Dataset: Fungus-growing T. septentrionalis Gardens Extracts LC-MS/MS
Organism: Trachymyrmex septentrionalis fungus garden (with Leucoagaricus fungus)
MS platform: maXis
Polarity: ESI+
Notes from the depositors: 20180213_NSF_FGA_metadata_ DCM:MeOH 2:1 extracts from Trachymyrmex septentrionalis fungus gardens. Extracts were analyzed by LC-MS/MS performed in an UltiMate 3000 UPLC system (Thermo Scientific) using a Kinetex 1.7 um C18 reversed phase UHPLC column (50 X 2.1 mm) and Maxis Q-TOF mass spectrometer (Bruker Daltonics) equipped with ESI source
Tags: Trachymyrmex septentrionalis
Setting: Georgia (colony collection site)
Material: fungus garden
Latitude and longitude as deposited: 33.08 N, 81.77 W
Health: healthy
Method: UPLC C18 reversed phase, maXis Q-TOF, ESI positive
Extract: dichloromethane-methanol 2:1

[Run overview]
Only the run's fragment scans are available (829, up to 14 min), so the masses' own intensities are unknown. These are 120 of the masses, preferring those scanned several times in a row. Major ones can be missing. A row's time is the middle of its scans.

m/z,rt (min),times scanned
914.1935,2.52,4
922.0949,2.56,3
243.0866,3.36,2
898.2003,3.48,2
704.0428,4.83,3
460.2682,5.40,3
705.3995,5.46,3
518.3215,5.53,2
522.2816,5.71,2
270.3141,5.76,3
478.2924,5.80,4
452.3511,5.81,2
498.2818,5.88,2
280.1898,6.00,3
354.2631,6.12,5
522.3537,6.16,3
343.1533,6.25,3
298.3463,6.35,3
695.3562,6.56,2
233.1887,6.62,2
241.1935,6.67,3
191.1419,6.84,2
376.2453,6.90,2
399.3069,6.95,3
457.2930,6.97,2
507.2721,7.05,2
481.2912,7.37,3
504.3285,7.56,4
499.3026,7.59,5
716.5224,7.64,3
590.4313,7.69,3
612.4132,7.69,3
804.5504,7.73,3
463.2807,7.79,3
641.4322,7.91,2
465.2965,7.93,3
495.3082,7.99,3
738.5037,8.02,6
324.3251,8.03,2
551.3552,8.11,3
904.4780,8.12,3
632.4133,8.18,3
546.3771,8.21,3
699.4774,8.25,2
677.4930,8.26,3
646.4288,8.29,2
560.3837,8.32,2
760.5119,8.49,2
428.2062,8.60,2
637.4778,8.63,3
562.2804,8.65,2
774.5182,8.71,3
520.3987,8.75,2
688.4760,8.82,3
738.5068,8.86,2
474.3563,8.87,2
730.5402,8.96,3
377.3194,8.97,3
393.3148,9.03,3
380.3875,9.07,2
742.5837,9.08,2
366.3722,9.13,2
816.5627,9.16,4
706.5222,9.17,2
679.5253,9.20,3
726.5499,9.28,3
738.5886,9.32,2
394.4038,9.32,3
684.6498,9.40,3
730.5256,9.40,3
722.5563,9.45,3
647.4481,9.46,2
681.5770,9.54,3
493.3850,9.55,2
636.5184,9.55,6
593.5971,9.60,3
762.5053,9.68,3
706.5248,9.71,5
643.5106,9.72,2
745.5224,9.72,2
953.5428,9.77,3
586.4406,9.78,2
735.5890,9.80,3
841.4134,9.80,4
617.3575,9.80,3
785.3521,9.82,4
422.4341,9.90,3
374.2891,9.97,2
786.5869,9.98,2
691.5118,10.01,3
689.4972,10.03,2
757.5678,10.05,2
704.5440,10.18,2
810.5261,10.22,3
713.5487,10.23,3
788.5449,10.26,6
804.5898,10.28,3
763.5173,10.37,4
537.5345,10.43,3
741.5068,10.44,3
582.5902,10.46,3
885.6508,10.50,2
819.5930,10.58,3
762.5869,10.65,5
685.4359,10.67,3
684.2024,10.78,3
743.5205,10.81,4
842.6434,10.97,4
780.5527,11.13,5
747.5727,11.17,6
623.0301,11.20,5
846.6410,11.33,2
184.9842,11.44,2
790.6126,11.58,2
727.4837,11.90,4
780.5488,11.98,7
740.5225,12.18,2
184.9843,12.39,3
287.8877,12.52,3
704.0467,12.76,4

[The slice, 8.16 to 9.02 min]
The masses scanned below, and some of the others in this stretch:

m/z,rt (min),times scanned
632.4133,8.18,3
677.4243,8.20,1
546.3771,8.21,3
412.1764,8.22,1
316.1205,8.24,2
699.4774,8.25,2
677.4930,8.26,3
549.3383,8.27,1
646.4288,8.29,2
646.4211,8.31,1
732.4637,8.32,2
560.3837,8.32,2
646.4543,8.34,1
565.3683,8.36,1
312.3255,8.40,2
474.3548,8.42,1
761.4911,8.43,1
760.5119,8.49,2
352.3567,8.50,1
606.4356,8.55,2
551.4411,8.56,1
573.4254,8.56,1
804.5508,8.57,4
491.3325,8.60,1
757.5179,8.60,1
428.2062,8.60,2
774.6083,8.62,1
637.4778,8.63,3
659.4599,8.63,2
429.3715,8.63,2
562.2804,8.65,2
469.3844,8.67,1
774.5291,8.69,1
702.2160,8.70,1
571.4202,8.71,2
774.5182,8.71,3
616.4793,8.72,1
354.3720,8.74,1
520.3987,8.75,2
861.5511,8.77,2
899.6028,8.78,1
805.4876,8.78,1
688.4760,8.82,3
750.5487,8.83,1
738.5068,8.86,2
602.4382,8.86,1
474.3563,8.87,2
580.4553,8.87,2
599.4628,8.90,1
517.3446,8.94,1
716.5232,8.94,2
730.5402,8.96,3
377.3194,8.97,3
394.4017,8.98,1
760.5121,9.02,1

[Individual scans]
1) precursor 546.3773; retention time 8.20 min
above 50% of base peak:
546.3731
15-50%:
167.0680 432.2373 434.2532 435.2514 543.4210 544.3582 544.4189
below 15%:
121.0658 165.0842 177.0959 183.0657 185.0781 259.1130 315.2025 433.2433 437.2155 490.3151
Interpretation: Mass differences fit C4H8 to 490.3151. By mass alone: 121.0658 C8H9O+.

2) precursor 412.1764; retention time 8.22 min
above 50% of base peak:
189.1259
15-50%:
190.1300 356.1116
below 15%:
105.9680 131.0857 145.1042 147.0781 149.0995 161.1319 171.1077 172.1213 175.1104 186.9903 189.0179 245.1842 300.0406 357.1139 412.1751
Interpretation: Likely metal adduct ion.

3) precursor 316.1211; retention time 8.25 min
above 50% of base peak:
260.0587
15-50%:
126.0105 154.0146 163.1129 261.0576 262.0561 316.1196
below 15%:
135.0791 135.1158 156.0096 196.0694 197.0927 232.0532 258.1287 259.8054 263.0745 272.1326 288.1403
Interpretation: Tentatively Bumetrizole, Cc1cc(-n2nc3ccc(Cl)cc3n2)c(O)c(C(C)(C)C)c1 (C17H18ClN3O, [M+H]+). Likely class: Azoles.
Peaks: 316.1196 = C17H19ClN3O+ (precursor); 260.0587 = C13H11ClN3O+ (loss of C4H8); 232.0532 = C13H11ClNO+ (loss of C4H8N2); 163.1129 = C11H15O+; 156.0096 = C6H5ClN2O+•; 135.1158 = C10H15+; 126.0105 = C6H5ClN+
Candidates for C17H18ClN3O [M+H]+, with the chance of each: Bumetrizole, Cc1cc(-n2nc3ccc(Cl)cc3n2)c(O)c(C(C)(C)C)c1 61%; other 39%

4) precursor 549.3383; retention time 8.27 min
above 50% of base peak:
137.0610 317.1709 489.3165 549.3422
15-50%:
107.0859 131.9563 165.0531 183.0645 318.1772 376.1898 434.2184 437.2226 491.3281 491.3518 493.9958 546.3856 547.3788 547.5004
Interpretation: Mass differences fit C2H4O2 to 489.3165. By mass alone: 137.0610 C8H9O2+, 107.0859 C8H11+.

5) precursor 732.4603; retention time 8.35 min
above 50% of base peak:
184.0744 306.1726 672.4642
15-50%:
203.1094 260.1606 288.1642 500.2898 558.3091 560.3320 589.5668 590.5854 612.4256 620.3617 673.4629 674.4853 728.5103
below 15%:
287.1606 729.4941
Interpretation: Level 4: C41H67NO8P+.
Peaks: 620.3617 = C38H53O5P+•; 560.3320 = C28H51NO8P+; 306.1726 = C17H24NO4+; 287.1606 = C11H28O6P+

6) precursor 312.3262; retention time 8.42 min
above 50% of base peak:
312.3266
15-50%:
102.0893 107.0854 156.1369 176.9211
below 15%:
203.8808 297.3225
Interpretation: Composition C20H42NO+; not identified further. A better scan would help confirm this.

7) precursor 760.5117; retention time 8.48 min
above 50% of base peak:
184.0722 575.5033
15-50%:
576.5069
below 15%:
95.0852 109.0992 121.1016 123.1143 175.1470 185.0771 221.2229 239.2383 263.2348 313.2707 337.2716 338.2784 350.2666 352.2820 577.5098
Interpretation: PS 34:2, C40H74NO10P, [M+H]+; phosphatidylserine by its class-specific fragments. Sum composition; the individual chains are not resolved.
Peaks: 575.5033 = C37H67O4+; 337.2716 = C21H37O3+; 239.2383 = C16H31O+

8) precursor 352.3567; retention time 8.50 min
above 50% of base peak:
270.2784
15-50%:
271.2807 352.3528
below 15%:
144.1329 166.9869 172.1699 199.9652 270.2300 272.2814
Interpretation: Likely formula C23H45NO ([M+H]+, ion C23H46NO+).
Peaks: 270.2784 = C17H36NO+ (loss of C6H10)
Candidates for C23H45NO [M+H]+, with the chance of each: N-cyclohexylheptadecanamide, CCCCCCCCCCCCCCCCC(=O)NC1CCCCC1 25%; CCCCCCCCCCCCCCCC(=O)N(C)C1CCCCC1 (in silico) 4%; other 71%

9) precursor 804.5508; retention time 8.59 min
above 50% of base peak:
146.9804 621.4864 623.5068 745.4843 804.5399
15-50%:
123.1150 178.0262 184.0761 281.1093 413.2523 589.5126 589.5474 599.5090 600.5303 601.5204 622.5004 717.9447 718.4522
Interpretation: Ion formula probably C46H79NO8P+. Likely class: Glycerophospholipids.
Peaks: 745.4843 = C43H70O8P+ (loss of C3H9N); 718.4522 = C41H67O8P+•; 601.5204 = C39H69O4+; 184.0761 = C12H10NO+; 178.0262 = C5H9NO4P+

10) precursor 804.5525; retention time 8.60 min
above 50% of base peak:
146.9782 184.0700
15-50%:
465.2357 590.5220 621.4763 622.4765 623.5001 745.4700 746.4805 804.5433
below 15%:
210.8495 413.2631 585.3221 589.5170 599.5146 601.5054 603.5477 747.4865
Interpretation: Ion formula probably C44H80NNaO8P+. Likely class: Glycerophospholipids.
Peaks: 804.5433 = C44H80NNaO8P+ (precursor); 747.4865 = C40H71NNaO8P+•; 746.4805 = C41H72NaO8P+•

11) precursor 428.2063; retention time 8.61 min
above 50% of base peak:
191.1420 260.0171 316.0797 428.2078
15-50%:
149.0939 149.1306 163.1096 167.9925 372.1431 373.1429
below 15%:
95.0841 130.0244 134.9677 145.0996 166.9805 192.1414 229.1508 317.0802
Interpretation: Ion formula probably C25H34NOS2+. A better scan would help confirm this.

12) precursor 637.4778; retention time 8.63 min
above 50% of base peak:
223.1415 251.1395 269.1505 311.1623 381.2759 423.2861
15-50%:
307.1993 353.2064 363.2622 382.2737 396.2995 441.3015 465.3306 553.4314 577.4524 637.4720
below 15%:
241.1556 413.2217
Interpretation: Tentative formulas, best first: C36H65N2O7+ 0.25.

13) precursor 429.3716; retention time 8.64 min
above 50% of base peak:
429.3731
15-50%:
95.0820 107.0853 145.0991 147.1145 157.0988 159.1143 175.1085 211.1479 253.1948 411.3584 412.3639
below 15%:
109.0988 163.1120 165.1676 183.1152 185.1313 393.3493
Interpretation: Composition C29H49O2+; not identified further.

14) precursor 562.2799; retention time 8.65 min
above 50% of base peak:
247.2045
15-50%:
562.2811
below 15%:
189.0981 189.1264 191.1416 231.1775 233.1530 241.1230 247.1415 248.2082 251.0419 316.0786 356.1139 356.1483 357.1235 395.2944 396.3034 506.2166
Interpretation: Unknown.

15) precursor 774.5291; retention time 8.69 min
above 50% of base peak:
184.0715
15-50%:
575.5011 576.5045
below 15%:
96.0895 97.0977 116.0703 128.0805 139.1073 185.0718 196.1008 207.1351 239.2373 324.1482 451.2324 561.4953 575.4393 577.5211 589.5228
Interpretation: Ion formula probably C41H77NO10P+.

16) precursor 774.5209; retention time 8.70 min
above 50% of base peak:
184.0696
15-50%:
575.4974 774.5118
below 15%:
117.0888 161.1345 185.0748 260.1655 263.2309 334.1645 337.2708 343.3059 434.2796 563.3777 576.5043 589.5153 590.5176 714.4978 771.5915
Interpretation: Ion formula probably C41H77NO10P+. A better scan would help confirm this.

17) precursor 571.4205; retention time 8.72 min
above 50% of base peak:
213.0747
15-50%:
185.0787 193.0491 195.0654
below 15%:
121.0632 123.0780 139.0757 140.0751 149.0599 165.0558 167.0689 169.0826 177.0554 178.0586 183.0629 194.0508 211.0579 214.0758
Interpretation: Tentatively tris(2-ethylhexyl) 2-acetyloxypropane-1,2,3-tricarboxylate, CCCCC(CC)COC(=O)CC(CC(=O)OCC(CC)CCCC)(OC(C)=O)C(=O)OCC(CC)CCCC (C32H58O8, [M+H]+). This ion alone may not settle the call.
Peaks: 213.0747 = C10H13O5+; 195.0654 = C10H11O4+; 193.0491 = C10H9O4+; 177.0554 = C10H9O3+; 149.0599 = C9H9O2+; 139.0757 = C8H11O2+

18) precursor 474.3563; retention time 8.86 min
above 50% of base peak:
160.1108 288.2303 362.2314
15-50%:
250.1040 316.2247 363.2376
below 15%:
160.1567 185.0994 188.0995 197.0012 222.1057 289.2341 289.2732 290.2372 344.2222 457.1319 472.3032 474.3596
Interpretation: Ion formula probably C29H48NO4+. Likely class: Piperidines.
Peaks: 474.3596 = C29H48NO4+ (precursor); 362.2314 = C21H32NO4+; 344.2222 = C21H30NO3+

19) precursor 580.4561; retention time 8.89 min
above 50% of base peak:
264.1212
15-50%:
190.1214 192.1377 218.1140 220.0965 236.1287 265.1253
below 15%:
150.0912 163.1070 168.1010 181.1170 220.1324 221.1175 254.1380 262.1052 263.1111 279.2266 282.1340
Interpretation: Ion formula probably C34H62NO6+. This ion alone may not settle the call.
Peaks: 282.1340 = C14H20NO5+; 264.1212 = C14H18NO4+; 254.1380 = C13H20NO4+; 236.1287 = C13H18NO3+; 221.1175 = C13H17O3+; 220.1324 = C13H18NO2+; 220.0965 = C12H14NO3+; 192.1377 = C12H18NO+; 190.1214 = C12H16NO+; 168.1010 = C9H14NO2+; 150.0912 = C9H12NO+

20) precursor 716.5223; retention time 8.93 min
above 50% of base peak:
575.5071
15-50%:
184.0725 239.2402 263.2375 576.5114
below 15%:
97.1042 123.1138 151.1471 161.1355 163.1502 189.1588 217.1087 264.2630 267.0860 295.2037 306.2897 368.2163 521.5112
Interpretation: Composition C39H75NO8P+; not identified further. Likely class: Glycerophospholipids.
Peaks: 575.5071 = C37H67O4+; 521.5112 = C38H65+; 263.2375 = C18H31O+; 217.1087 = C10H17O5+; 184.0725 = C5H15NO4P+; 151.1471 = C11H19+

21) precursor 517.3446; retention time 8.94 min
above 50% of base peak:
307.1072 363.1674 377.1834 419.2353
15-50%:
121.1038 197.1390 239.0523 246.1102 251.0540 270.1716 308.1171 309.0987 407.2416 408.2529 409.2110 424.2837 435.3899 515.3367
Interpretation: Composition C31H50O4P+; not identified further. A better scan would help confirm this. Much of the strong signal is not assigned to this ion.

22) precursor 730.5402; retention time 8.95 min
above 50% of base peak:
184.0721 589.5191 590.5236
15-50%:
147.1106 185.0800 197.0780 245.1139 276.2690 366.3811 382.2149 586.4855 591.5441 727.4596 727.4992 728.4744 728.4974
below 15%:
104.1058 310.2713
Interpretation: Ion formula probably C40H77NO8P+. Likely class: Glycerophospholipids.
Peaks: 590.5236 = C34H73NO4P+; 589.5191 = C38H69O4+; 586.4855 = C37H64NO4+; 276.2690 = C19H34N+; 245.1139 = C8H22O6P+; 185.0800 = C9H13O4+; 184.0721 = C5H15NO4P+

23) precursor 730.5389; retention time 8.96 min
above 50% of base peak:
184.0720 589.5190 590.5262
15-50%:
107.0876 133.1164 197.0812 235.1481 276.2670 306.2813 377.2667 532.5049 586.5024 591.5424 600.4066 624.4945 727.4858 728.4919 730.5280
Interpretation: Ion formula probably C40H77NO8P+. Likely class: Glycerophospholipids.
Peaks: 600.4066 = C32H59NO7P+; 590.5262 = C34H73NO4P+; 589.5190 = C38H69O4+; 377.2667 = C23H37O4+; 306.2813 = C20H36NO+; 276.2670 = C19H34N+; 235.1481 = C18H19+; 197.0812 = C10H13O4+; 184.0720 = C5H15NO4P+

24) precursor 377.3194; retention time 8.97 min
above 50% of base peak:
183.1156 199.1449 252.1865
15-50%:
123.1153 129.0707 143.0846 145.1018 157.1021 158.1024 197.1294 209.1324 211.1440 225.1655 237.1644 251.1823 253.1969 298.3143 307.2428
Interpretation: Ion formula probably C28H41+. Likely class: Steroids and steroid derivatives.
Peaks: 307.2428 = C23H31+ (loss of C5H10); 253.1969 = C19H25+; 252.1865 = C19H24+•; 237.1644 = C18H21+; 225.1655 = C17H21+; 209.1324 = C16H17+; 183.1156 = C14H15+; 157.1021 = C12H13+; 145.1018 = C11H13+; 143.0846 = C11H11+; 129.0707 = C10H9+
Candidates for C28H44O2 [M+H-2H2O]+, with the chance of each: 1alpha-hydroxyvitamin D2, C=C1C(=CC=C2CCCC3(C)C2CCC3C(C)C=CC(C)C(C)C)CC(O)CC1O 49%; other 51%

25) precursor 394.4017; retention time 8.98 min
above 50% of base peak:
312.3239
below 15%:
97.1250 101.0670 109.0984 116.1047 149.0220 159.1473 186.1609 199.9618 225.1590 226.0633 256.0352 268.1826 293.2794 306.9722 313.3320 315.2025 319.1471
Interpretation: Likely formula C26H51NO ([M+H]+, ion C26H52NO+). A better scan would help confirm this.
Peaks: 312.3239 = C20H42NO+ (loss of C6H10)
Candidates for C26H51NO [M+H]+, with the chance of each: CCCCCCCCCCCCCCCCCCCC(=O)NC1CCCCC1 (in silico) 11%; other 89%

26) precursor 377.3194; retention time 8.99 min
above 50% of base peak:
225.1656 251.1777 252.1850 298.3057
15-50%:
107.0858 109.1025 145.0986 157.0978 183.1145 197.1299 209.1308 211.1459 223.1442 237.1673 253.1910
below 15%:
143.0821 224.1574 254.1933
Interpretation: Ion formula probably C28H41+. Much of the strong signal is not assigned to this ion.

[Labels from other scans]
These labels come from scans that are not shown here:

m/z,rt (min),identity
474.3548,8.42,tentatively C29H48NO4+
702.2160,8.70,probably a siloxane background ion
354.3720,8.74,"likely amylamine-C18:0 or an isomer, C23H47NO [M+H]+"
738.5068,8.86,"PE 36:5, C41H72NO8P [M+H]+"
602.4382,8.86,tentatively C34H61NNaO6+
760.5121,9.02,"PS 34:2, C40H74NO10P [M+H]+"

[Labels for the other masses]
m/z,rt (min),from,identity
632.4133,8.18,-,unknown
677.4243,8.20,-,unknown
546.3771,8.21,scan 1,unknown
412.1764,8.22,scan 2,probably a metal adduct ion
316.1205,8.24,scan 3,"tentatively Bumetrizole, C17H18ClN3O [M+H]+, usually a lab contaminant"
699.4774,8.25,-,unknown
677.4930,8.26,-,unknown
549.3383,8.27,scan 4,unknown
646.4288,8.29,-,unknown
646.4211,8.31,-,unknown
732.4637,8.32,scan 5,C41H67NO8P+
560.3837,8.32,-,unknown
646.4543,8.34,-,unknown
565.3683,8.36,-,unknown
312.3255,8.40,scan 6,probably C20H42NO+
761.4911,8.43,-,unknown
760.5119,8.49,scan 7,"PS 34:2, C40H74NO10P [M+H]+"
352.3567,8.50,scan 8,probably C23H45NO [M+H]+
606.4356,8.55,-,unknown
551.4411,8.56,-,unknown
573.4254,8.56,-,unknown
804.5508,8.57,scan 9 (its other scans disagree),tentatively C46H79NO8P+
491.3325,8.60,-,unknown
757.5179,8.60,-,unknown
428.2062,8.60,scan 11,tentatively C25H34NOS2+
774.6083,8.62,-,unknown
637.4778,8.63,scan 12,unknown
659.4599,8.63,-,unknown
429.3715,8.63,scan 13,probably C29H49O2+
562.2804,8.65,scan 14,unknown
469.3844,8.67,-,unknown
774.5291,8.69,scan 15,tentatively C41H77NO10P+
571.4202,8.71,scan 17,"tentatively tris(2-ethylhexyl) 2-acetyloxypropane-1,2,3-tricarboxylate, C32H58O8 [M+H]+, usually a lab contaminant"
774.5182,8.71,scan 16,tentatively C41H77NO10P+
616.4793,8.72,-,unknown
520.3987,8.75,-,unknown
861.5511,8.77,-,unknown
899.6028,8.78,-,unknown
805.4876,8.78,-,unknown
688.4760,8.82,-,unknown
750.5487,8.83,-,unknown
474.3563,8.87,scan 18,tentatively C29H48NO4+
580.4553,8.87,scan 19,tentatively C34H62NO6+
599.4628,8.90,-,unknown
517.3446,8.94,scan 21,probably C31H50O4P+ (the spectrum may be mixed)
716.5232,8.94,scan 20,C39H75NO8P+
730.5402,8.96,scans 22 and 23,tentatively C40H77NO8P+
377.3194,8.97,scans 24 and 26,tentatively C28H41+
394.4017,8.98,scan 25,probably C26H51NO [M+H]+